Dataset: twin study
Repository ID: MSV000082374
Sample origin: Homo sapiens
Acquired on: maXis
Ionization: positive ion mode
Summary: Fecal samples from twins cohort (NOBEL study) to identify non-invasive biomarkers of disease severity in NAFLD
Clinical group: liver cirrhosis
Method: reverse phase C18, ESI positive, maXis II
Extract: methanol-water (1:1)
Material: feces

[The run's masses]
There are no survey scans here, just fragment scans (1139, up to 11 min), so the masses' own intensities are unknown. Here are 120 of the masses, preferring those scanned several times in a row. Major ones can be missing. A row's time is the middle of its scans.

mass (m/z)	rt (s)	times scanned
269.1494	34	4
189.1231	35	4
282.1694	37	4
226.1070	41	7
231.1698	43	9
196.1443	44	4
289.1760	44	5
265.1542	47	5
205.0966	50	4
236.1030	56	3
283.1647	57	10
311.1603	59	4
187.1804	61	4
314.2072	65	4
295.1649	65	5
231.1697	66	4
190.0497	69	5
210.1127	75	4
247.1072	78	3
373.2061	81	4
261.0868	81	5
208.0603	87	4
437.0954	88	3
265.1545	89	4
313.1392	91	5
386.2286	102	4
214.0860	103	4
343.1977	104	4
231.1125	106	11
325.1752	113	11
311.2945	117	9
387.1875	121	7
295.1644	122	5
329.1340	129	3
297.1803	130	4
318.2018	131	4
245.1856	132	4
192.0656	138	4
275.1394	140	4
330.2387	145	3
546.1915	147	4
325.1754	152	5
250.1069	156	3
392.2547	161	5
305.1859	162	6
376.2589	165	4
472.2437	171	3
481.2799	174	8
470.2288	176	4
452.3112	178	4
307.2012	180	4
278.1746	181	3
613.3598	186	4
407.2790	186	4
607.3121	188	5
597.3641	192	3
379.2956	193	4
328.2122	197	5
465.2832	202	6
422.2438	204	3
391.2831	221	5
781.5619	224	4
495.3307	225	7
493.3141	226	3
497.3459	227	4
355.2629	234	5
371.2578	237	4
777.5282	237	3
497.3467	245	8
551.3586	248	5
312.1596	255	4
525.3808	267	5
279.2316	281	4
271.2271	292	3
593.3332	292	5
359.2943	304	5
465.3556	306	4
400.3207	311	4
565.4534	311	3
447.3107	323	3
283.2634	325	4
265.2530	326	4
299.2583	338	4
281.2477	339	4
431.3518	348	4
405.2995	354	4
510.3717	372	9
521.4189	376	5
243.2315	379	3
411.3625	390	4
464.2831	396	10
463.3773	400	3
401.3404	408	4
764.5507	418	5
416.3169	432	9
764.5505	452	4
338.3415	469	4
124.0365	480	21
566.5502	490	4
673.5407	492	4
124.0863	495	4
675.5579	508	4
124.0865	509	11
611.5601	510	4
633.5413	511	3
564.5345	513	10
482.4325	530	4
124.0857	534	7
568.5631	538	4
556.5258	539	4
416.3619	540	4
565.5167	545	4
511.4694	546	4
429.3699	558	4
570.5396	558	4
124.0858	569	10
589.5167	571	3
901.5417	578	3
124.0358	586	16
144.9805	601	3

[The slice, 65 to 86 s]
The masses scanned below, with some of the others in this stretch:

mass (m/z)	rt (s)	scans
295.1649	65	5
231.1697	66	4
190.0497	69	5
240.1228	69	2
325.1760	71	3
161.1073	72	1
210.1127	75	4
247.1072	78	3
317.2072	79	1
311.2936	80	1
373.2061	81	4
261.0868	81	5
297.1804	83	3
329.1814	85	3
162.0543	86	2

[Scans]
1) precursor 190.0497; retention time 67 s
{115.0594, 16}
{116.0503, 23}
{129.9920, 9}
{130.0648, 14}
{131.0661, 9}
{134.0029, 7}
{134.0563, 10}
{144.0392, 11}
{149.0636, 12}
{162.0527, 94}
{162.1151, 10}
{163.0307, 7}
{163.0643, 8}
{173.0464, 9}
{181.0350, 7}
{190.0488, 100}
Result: Likely formula C10H7NO3 ([M+H]+, ion C10H8NO3+).

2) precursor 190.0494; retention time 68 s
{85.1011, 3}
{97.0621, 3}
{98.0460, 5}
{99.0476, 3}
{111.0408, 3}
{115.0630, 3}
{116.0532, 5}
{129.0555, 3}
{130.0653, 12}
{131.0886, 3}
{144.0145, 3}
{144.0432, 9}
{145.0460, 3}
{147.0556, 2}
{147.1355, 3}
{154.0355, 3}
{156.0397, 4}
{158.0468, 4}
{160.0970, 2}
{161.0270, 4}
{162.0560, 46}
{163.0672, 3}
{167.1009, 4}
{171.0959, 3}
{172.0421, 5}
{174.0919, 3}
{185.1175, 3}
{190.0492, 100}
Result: Likely formula C10H7NO3 ([M+H]+, ion C10H8NO3+).

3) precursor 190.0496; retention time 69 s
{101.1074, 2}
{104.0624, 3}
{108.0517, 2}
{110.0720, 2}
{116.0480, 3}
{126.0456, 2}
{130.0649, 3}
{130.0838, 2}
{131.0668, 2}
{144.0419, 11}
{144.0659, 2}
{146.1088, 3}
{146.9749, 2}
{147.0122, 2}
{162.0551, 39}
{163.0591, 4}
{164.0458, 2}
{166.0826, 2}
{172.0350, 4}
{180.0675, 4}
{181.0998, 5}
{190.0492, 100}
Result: [M+H]+ of C10H7NO3; best candidate, uncertain: Kynurenic acid, O=C(O)c1cc(=O)c2ccccc2[nH]1. (p = 0.60). Class: Quinolines and derivatives. This scan alone may not settle the call.
Peak assignments:
  162.0551 C9H8NO2+
  190.0492 C10H8NO3+ (precursor)
Structure candidates for C10H7NO3 [M+H]+, most likely first:
  Kynurenic acid, O=C(O)c1cc(=O)c2ccccc2[nH]1 (60%)
  8-hydroxy-2-quinolinecarboxylic acid, O=C(O)c1ccc2cccc(O)c2n1 (5%)
  not listed (35%)

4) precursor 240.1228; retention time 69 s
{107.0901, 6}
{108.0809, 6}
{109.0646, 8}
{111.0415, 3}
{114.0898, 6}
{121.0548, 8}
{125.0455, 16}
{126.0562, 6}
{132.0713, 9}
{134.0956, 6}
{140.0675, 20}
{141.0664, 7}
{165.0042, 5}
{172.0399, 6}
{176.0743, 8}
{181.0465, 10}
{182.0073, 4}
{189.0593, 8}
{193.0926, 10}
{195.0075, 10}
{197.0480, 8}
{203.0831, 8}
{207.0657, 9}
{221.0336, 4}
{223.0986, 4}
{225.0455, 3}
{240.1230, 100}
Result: Ion formula probably C12H18NO4+. Another ion of the same compound would help confirm this.

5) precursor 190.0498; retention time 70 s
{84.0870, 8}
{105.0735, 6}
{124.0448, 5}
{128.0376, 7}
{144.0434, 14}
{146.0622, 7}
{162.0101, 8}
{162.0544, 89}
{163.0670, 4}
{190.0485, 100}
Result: [M+H]+ of C10H7NO3; best candidate, uncertain: Kynurenic acid, O=C(O)c1cc(=O)c2ccccc2[nH]1. This scan alone may not settle the call. (p = 0.60).
Peak assignments:
  144.0434 C9H6NO+
  162.0544 C9H8NO2+
  190.0485 C10H8NO3+ (precursor)
Structure candidates for C10H7NO3 [M+H]+, most likely first:
  Kynurenic acid, O=C(O)c1cc(=O)c2ccccc2[nH]1 (60%)
  8-hydroxy-2-quinolinecarboxylic acid, O=C(O)c1ccc2cccc(O)c2n1 (4%)
  not listed (36%)

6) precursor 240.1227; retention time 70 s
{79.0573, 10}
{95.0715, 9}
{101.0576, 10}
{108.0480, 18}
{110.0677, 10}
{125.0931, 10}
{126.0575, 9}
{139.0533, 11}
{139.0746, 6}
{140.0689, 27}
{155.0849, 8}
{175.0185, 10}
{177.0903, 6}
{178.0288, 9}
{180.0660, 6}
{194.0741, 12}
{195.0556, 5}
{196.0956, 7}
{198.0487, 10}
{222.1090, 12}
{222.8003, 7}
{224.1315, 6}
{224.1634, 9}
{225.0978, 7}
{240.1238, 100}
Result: Ion formula probably C12H18NO4+. Another ion of the same compound would help confirm this.

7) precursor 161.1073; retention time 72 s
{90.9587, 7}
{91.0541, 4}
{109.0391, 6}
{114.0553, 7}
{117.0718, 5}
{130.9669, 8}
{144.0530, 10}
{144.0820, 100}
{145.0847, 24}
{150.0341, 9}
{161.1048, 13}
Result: The ion is C10H13N2+. This scan alone may not settle the call.

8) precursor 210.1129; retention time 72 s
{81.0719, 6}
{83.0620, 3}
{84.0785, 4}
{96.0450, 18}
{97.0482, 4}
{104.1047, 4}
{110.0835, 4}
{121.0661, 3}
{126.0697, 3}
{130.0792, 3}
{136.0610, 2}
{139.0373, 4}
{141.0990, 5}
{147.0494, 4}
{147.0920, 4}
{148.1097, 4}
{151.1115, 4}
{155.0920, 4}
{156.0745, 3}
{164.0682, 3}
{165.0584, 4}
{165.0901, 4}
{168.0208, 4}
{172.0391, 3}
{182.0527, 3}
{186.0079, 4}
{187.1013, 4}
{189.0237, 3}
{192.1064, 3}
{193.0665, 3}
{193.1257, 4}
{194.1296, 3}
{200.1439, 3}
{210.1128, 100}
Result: Ion formula probably C11H16NO3+. This scan alone may not settle the call.

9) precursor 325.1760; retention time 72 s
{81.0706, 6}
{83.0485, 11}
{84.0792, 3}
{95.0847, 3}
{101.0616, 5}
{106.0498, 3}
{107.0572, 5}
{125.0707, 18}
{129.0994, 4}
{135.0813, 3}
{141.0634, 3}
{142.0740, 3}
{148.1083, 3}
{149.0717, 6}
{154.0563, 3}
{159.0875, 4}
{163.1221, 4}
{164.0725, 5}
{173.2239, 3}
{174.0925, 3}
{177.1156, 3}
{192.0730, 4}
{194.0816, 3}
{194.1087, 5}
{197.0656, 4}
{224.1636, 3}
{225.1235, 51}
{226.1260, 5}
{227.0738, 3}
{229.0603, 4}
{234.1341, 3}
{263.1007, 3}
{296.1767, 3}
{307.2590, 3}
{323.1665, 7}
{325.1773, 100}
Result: Small ions: 163.1221 C10H15N2+, 148.1083 C5H14N3O2+, 125.0707 C6H9N2O+, 106.0498 C3H8NO3+, 95.0847 C7H11+. Formula: undetermined. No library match.

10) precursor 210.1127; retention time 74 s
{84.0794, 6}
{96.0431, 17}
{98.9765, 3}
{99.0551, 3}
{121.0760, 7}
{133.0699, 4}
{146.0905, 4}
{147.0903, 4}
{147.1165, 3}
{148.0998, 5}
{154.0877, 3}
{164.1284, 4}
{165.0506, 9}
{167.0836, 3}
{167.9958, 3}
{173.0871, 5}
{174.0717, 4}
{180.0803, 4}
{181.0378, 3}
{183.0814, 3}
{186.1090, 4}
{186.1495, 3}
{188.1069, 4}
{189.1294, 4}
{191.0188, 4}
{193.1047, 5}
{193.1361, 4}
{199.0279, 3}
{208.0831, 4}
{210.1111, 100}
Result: Ion formula probably C11H16NO3+. This scan alone may not settle the call.

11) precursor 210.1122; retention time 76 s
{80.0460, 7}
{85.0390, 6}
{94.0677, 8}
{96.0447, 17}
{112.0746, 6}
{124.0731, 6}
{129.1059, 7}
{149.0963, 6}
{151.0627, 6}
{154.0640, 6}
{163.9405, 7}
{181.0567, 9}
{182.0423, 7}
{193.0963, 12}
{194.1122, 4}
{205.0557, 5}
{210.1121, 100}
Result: Likely formula C11H15NO3 ([M+H]+, ion C11H16NO3+).

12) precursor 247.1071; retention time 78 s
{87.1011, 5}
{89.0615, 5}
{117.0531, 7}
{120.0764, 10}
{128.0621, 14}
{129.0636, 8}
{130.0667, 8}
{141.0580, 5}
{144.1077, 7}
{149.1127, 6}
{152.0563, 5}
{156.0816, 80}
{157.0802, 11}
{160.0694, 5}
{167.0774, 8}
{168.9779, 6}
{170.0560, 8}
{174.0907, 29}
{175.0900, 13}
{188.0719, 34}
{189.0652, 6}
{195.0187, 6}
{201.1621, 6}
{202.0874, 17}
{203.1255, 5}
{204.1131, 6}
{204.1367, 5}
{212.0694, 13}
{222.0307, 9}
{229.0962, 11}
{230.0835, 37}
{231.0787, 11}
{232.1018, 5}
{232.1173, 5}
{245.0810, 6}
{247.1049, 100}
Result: Neutral losses: H2O to 229.0962, H2O + NH3 to 212.0694. Formula: undetermined. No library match.

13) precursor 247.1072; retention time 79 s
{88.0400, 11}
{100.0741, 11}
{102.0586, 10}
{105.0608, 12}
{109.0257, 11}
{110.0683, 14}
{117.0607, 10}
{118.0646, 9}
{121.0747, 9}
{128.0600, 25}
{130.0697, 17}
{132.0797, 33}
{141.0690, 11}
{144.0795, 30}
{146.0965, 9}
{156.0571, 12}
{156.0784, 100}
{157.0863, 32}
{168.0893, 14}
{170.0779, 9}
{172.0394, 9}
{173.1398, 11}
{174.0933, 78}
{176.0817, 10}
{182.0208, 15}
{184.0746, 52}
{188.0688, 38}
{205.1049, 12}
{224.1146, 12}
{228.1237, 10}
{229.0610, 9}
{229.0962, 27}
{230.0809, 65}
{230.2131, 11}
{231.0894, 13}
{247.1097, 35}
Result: Neutral losses: NH3 to 230.0809, H2O to 229.0962. Small ions: 146.0965 C10H12N+, 141.0690 C11H9+, 118.0646 C8H8N+. Formula: undetermined. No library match.

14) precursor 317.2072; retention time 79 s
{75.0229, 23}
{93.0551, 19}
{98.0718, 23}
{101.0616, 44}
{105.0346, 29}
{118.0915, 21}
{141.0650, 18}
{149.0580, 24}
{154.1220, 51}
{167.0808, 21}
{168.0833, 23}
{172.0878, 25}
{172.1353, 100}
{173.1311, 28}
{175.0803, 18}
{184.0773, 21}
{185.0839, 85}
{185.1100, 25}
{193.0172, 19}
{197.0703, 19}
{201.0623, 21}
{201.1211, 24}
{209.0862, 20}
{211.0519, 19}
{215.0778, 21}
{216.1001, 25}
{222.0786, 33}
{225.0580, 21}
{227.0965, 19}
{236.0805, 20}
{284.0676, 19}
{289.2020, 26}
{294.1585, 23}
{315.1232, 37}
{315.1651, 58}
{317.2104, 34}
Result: Small ions: 154.1220 C9H16NO+, 141.0650 C6H9N2O2+. Formula: undetermined. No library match.

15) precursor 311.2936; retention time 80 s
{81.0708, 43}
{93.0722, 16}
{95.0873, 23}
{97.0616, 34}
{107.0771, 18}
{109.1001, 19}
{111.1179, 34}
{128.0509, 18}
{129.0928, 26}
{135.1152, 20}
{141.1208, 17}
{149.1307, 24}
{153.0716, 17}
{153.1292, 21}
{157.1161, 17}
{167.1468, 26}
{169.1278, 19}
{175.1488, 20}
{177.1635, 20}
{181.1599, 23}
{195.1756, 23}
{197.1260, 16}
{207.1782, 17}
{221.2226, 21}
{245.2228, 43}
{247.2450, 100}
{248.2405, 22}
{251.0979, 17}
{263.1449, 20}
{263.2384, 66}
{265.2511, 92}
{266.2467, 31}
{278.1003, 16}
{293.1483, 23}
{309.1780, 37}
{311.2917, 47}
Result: The ion is C20H39O2+. Some main peaks are unassigned, so the spectrum may be mixed.

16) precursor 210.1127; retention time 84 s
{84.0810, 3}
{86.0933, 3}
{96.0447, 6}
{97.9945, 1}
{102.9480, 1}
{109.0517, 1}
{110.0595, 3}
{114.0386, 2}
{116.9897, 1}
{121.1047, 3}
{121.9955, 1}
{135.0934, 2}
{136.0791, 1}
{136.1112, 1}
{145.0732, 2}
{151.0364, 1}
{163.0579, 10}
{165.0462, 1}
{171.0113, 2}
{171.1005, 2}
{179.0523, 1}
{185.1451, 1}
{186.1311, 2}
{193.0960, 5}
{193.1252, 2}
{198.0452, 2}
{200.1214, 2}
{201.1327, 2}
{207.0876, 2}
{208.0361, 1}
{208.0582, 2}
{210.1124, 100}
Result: Ion formula probably C11H16NO3+. This scan alone may not settle the call.

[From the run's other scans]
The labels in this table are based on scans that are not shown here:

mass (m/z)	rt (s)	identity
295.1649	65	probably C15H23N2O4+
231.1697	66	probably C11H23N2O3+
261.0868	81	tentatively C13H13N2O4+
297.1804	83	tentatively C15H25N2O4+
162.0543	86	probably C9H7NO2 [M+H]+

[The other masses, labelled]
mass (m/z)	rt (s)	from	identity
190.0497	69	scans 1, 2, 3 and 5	tentatively Kynurenic acid, C10H7NO3 [M+H]+
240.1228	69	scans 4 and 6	tentatively C12H18NO4+
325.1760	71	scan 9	unlabelled
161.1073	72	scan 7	probably C10H13N2+
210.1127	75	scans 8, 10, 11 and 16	probably C11H15NO3 [M+H]+
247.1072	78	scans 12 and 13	unlabelled
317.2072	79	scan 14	unlabelled
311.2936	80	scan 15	probably C20H39O2+ (the spectrum may be mixed)
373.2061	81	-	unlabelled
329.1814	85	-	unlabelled